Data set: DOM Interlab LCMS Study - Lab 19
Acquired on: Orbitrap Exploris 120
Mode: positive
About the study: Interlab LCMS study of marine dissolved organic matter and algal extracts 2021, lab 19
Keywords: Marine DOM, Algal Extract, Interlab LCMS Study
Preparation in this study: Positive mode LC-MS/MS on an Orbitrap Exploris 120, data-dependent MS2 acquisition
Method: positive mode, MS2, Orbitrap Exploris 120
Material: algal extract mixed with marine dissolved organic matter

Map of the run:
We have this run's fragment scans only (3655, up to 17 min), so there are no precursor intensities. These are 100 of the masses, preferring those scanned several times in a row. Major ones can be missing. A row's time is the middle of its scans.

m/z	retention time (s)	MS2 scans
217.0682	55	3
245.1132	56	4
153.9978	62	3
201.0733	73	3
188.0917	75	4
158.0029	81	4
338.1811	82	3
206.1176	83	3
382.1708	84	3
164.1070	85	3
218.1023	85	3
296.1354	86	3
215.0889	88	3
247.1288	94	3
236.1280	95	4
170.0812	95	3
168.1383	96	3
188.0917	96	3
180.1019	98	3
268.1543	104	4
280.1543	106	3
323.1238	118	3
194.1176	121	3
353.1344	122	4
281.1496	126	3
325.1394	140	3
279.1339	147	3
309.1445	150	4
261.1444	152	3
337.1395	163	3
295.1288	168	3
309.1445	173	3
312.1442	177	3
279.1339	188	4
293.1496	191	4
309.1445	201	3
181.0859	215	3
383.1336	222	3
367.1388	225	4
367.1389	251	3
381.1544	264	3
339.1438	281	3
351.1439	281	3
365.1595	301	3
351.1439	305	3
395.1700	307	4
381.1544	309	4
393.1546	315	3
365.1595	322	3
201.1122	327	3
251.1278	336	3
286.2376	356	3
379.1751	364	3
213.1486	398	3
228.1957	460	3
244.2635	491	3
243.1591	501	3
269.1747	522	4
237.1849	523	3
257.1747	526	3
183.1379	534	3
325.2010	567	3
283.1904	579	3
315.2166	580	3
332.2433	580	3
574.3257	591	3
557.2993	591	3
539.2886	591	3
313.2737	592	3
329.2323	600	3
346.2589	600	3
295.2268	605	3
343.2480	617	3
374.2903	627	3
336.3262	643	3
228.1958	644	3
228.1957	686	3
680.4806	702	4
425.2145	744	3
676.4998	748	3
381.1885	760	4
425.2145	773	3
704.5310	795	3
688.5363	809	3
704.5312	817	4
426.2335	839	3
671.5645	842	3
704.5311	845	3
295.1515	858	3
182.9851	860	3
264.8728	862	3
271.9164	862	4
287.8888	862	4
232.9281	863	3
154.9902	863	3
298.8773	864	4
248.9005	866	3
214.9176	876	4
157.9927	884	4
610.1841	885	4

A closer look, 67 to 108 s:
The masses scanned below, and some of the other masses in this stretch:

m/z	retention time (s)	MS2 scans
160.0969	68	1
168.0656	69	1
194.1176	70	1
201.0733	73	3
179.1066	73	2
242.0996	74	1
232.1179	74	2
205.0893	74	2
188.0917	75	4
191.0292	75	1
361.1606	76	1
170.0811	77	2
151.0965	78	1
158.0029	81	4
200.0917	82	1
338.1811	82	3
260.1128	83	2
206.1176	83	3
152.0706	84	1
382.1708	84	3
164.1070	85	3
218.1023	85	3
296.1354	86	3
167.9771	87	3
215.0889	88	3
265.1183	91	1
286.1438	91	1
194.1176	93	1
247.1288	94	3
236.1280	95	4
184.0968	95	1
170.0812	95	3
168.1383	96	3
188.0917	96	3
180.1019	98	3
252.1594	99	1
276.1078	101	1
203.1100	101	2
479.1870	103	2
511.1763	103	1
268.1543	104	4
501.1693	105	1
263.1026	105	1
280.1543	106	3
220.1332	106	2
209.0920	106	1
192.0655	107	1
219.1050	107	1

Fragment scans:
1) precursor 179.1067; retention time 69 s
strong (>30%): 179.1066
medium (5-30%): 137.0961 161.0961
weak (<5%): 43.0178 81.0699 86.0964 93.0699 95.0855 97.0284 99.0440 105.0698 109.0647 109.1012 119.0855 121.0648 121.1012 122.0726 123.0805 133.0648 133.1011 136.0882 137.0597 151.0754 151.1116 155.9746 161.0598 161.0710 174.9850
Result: Assigned ions: 161.0961 C11H13O+, 43.0178 C2H3O+. Level 4: C11H15O2+.

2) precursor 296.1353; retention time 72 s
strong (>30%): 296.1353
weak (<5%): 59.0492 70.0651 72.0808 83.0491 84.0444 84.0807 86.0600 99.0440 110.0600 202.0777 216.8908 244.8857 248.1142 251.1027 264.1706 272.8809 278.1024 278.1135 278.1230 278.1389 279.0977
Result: Small ions: 99.0440 C5H7O2+, 84.0444 C4H6NO+, 72.0808 C4H10N+, 70.0651 C4H8N+, 59.0492 C3H7O+. Often a marker: 84.0444 (glutamate or glutamine fragment), 70.0651 (proline immonium); isomers are possible.

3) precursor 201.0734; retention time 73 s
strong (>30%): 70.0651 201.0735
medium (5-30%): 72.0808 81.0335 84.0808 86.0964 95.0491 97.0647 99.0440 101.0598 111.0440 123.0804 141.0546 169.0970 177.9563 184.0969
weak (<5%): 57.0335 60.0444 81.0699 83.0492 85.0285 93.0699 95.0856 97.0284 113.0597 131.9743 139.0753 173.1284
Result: Small ions: 101.0598 C5H9O2+, 70.0651 C4H8N+, 60.0444 C2H6NO+, 57.0335 C3H5O+. Often a marker: 70.0651 (proline immonium); isomers are possible.

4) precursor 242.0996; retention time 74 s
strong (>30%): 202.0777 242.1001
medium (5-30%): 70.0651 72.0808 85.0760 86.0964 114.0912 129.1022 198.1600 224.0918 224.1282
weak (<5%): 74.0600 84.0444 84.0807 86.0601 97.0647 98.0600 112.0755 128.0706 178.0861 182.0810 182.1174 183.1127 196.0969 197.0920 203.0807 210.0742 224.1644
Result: Composition C9H17NNaO5+; not identified further. Another ion of the same compound would help confirm this.

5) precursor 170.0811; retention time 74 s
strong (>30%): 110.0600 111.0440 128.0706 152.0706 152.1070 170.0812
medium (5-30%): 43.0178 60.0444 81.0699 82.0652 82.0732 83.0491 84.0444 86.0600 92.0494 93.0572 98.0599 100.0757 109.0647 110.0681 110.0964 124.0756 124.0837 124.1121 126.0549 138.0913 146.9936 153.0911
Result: Assigned product ions: 152.0706 C8H10NO2+, 128.0706 C6H10NO2+, 111.0440 C6H7O2+, 110.0600 C6H8NO+, 84.0444 C4H6NO+, 83.0491 C5H7O+. Composition C8H12NO3+; not identified further.

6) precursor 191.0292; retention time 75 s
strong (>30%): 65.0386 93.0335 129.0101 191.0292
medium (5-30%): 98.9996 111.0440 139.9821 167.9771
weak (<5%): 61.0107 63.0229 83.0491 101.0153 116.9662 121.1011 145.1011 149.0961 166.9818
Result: Small ions: 65.0386 C5H5+. Candidate ion formulas, none certain: C7H12O2PS+, score 0.09.

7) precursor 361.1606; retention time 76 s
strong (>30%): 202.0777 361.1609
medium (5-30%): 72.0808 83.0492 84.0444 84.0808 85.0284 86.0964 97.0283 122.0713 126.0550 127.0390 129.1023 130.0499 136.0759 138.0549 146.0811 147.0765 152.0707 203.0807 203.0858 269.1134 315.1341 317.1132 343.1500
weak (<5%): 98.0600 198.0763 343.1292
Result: Small ions: 129.1023 C6H13N2O+, 122.0713 C6H8N3+, 86.0964 C5H12N+, 84.0808 C5H10N+, 84.0444 C4H6NO+.

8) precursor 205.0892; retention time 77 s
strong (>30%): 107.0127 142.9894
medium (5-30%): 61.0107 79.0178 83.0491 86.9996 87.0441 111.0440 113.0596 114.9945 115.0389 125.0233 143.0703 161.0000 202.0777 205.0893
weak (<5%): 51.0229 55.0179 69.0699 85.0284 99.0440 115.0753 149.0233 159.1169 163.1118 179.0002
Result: Small ions: 143.0703 C7H11O3+, 115.0389 C5H7O3+, 113.0596 C6H9O2+, 87.0441 C4H7O2+, 83.0491 C5H7O+.

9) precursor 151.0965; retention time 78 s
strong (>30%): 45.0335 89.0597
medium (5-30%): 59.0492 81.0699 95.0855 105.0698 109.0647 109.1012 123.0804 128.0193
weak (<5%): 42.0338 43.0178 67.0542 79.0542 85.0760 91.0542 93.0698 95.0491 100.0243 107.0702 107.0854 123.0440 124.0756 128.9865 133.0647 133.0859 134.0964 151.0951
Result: Peaks explained: 89.0597 C4H9O2+, 59.0492 C3H7O+, 45.0335 C2H5O+, 43.0178 C2H3O+. Likely formula C6H14O4 ([M+H]+, ion C6H15O4+).
Possible structures for C6H14O4 [M+H]+ (probability): Triethylene glycol, OCCOCCOCCO, p=0.29 | other, p=0.71

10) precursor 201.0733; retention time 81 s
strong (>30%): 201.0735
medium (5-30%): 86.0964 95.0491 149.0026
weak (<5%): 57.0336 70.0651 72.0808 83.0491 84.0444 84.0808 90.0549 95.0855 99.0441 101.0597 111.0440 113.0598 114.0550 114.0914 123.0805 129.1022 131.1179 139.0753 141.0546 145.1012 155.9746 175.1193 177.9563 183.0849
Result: Small ions: 101.0597 C5H9O2+, 90.0549 C3H8NO2+, 84.0444 C4H6NO+, 70.0651 C4H8N+, 57.0336 C3H5O+. Often a marker: 84.0444 (glutamate or glutamine fragment), 70.0651 (proline immonium); isomers are possible.

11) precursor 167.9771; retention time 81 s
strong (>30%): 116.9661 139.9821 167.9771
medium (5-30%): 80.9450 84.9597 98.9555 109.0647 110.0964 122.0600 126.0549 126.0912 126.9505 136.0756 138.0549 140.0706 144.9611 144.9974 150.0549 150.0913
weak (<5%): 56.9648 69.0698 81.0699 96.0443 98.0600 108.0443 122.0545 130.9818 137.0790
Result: Reads as inorganic or metal-containing ion. A better scan would help confirm this.

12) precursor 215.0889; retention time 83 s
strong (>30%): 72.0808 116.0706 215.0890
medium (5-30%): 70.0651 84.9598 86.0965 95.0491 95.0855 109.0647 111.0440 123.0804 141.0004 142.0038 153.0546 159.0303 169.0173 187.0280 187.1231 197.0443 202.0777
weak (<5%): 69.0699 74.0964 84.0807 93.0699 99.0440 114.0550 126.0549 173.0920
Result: Small ions: 72.0808 C4H10N+, 70.0651 C4H8N+.

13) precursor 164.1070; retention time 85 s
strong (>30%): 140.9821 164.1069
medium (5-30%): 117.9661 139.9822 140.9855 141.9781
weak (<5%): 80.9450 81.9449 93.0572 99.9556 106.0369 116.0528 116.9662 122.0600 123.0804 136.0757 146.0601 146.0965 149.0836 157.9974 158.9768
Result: Best ion formula, uncertain: C10H14NO+.

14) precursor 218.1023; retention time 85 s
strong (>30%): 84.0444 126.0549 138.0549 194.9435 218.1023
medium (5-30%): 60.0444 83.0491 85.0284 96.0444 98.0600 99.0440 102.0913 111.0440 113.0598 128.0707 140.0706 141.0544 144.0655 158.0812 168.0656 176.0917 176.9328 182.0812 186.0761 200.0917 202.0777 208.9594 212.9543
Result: Neutral losses: H2O to 200.0917, C2H4O2 to 158.0812. Assigned ions: 138.0549 C7H8NO2+, 126.0549 C6H8NO2+, 99.0440 C5H7O2+, 84.0444 C4H6NO+. Composition C9H16NO5+; not identified further. Possibly formed in the source.

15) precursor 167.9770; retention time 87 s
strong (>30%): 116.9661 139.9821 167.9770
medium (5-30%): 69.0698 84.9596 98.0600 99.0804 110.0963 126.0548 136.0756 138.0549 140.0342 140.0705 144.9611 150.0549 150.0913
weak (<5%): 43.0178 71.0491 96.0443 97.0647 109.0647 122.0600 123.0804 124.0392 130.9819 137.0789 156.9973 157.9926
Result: Reads as inorganic or metal-containing ion. A better scan would help confirm this.

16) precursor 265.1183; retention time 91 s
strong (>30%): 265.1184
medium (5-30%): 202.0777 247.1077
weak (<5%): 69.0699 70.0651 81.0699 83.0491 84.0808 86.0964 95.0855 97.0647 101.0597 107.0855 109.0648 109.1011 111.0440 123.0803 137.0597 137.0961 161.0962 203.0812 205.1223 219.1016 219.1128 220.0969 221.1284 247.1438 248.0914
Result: Neutral losses: NH3 to 248.0914, H2O to 247.1077. Assigned ions: 248.0914 C13H14NO4+, 247.1077 C13H15N2O3+, 95.0855 C7H11+. Likely formula C13H16N2O4 ([M+H]+, ion C13H17N2O4+).

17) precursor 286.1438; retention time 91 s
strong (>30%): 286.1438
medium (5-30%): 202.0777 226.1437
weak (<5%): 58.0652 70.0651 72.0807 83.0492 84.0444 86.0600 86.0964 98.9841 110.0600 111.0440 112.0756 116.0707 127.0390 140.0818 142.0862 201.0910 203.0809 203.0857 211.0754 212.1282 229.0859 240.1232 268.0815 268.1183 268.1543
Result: Assigned ions: 229.0859 C14H13O3+, 201.0910 C13H13O2+, 86.0964 C5H12N+, 84.0444 C4H6NO+, 72.0807 C4H10N+, 70.0651 C4H8N+. Likely formula C17H19NO3 ([M+H]+, ion C17H20NO3+).

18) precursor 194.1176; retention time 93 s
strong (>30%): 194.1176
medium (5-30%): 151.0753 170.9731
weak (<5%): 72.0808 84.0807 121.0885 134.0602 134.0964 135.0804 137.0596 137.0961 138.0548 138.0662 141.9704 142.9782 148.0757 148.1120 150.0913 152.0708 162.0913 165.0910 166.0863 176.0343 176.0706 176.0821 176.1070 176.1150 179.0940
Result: Neutral losses: H2O to 176.1070, C2H4 to 166.0863, C2H6O to 148.0757, C2H4O2 to 134.0964. Assigned ions: 176.1070 C11H14NO+, 166.0863 C9H12NO2+, 165.0910 C10H13O2+, 151.0753 C9H11O2+, 148.0757 C9H10NO+, 134.0964 C9H12N+. Composition C11H16NO2+; not identified further.

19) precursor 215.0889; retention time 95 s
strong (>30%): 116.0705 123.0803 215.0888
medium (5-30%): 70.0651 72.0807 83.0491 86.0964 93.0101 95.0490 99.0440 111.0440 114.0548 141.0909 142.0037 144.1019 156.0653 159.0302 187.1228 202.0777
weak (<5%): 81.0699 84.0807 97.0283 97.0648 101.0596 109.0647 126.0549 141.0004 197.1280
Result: Small ions: 156.0653 C7H10NO3+, 101.0596 C5H9O2+, 84.0807 C5H10N+, 72.0807 C4H10N+, 70.0651 C4H8N+.

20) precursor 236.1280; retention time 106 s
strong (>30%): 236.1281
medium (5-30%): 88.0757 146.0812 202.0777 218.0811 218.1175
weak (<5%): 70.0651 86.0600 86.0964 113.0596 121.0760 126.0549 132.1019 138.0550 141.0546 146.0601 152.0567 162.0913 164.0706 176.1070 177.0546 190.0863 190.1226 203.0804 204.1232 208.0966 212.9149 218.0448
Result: Neutral losses: H2O to 218.1175, CH2O2 to 190.1226, C2H6O to 190.0863, C2H4O2 to 176.1070. Peaks explained: 218.1175 C13H16NO2+, 146.0812 C6H12NO3+, 132.1019 C6H14NO2+, 88.0757 C4H10NO+. Best ion formula, uncertain: C13H18NO3+.

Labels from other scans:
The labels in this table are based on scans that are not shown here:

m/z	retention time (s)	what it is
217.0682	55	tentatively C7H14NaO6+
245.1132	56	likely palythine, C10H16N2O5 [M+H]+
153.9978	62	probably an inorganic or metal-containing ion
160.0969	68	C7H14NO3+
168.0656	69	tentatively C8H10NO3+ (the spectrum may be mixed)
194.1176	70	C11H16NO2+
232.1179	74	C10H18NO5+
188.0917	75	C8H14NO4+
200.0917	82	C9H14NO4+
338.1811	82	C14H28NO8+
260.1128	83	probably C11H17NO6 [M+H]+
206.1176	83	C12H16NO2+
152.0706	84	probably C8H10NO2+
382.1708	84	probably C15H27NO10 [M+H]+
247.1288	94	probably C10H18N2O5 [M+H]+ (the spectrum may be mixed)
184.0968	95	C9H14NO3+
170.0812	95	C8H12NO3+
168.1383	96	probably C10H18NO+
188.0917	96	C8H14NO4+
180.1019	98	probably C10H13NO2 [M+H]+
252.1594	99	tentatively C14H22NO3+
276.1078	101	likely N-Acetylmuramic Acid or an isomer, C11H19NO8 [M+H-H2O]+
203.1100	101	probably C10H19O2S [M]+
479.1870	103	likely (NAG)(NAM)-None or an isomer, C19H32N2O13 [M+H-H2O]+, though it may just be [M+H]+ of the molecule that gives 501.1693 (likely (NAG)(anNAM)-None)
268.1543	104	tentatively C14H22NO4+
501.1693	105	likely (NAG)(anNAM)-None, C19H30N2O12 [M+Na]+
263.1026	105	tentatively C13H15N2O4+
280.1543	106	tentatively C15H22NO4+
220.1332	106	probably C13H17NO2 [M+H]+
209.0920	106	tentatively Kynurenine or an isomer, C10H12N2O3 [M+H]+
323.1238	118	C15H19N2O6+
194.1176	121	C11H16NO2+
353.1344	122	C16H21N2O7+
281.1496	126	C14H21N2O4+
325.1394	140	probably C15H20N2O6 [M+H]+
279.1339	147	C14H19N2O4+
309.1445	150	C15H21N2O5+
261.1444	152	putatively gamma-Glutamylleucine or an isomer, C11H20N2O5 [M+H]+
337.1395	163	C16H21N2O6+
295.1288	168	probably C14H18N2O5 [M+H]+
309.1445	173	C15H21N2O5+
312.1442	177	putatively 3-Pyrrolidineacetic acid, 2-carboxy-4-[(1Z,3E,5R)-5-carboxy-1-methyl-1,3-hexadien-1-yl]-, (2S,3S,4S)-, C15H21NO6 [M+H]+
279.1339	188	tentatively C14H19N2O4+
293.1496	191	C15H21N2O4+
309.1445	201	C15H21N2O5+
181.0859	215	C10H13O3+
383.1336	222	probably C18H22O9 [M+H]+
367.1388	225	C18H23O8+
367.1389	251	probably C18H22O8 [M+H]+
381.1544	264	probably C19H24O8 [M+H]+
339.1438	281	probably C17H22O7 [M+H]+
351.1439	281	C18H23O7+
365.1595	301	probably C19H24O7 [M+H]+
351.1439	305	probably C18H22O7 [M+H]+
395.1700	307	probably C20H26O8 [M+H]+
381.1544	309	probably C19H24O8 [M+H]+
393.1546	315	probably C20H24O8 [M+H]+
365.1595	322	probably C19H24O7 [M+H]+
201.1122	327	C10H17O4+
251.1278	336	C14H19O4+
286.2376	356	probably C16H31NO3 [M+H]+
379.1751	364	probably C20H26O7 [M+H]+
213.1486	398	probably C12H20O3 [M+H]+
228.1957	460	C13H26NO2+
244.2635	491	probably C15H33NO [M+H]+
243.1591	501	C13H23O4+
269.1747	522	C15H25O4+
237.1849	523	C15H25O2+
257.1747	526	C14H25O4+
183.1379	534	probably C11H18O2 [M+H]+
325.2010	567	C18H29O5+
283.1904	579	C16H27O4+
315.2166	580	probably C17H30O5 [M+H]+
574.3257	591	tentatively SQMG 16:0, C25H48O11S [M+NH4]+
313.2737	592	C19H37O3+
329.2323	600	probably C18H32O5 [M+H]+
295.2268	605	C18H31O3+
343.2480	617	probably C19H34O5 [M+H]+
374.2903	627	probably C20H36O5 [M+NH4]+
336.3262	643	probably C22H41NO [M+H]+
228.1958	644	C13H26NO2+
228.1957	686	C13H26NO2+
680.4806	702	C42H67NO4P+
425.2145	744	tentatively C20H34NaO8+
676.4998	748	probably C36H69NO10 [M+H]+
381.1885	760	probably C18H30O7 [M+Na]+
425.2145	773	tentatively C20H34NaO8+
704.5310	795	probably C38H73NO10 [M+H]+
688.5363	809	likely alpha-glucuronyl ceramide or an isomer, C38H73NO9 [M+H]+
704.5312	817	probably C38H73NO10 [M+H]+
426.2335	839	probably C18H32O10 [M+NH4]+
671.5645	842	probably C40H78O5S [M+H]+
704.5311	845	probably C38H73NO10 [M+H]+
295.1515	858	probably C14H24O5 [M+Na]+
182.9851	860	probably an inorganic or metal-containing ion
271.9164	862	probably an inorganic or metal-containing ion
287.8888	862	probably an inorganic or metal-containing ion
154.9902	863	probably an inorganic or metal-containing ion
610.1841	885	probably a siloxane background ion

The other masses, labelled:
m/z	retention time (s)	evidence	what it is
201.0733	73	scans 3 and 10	unassigned
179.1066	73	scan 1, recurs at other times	C11H15O2+ (perhaps background, or a peak's tail)
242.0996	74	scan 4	probably C9H17NNaO5+
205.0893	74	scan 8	unassigned
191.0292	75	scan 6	unassigned
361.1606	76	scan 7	unassigned
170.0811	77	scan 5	C8H12NO3+
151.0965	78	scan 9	probably C6H14O4 [M+H]+
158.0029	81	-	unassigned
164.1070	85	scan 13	tentatively C10H14NO+
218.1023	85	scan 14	C9H16NO5+
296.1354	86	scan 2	unassigned
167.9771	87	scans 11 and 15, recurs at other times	probably an inorganic or metal-containing ion (perhaps background, or a peak's tail)
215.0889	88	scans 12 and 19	unassigned
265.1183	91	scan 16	probably C13H16N2O4 [M+H]+
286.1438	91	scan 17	probably C17H19NO3 [M+H]+
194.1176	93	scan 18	C11H16NO2+
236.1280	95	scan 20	tentatively C13H18NO3+
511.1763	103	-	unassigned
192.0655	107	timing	probably [M+H-NH3]+ of the molecule that gives 209.0920 (tentatively Kynurenine or an isomer)
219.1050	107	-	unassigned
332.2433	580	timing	probably [M+NH4]+ of the molecule that gives 315.2166 (C17H30O5)
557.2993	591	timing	probably [M+H]+ of the molecule that gives 574.3257 (tentatively SQMG 16:0)
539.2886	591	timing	probably [M+H-H2O]+ of the molecule that gives 574.3257 (tentatively SQMG 16:0)
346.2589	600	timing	probably [M+NH4]+ of the molecule that gives 329.2323 (C18H32O5)
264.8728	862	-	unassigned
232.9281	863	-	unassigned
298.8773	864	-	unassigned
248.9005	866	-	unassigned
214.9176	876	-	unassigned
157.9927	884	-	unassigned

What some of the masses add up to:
- At 106 s, 2 masses probably come from one molecule, tentatively Kynurenine or an isomer (C10H12N2O3): 209.0920 [M+H]+ and 192.0655 [M+H-NH3]+.
- At 580 s, 2 masses probably come from one molecule, C17H30O5: 315.2166 [M+H]+ and 332.2433 [M+NH4]+.
- At 591 s, 3 masses probably come from one molecule, tentatively SQMG 16:0 (C25H48O11S): 574.3257 [M+NH4]+, 557.2993 [M+H]+ and 539.2886 [M+H-H2O]+.
- At 600 s, 2 masses probably come from one molecule, C18H32O5: 329.2323 [M+H]+ and 346.2589 [M+NH4]+.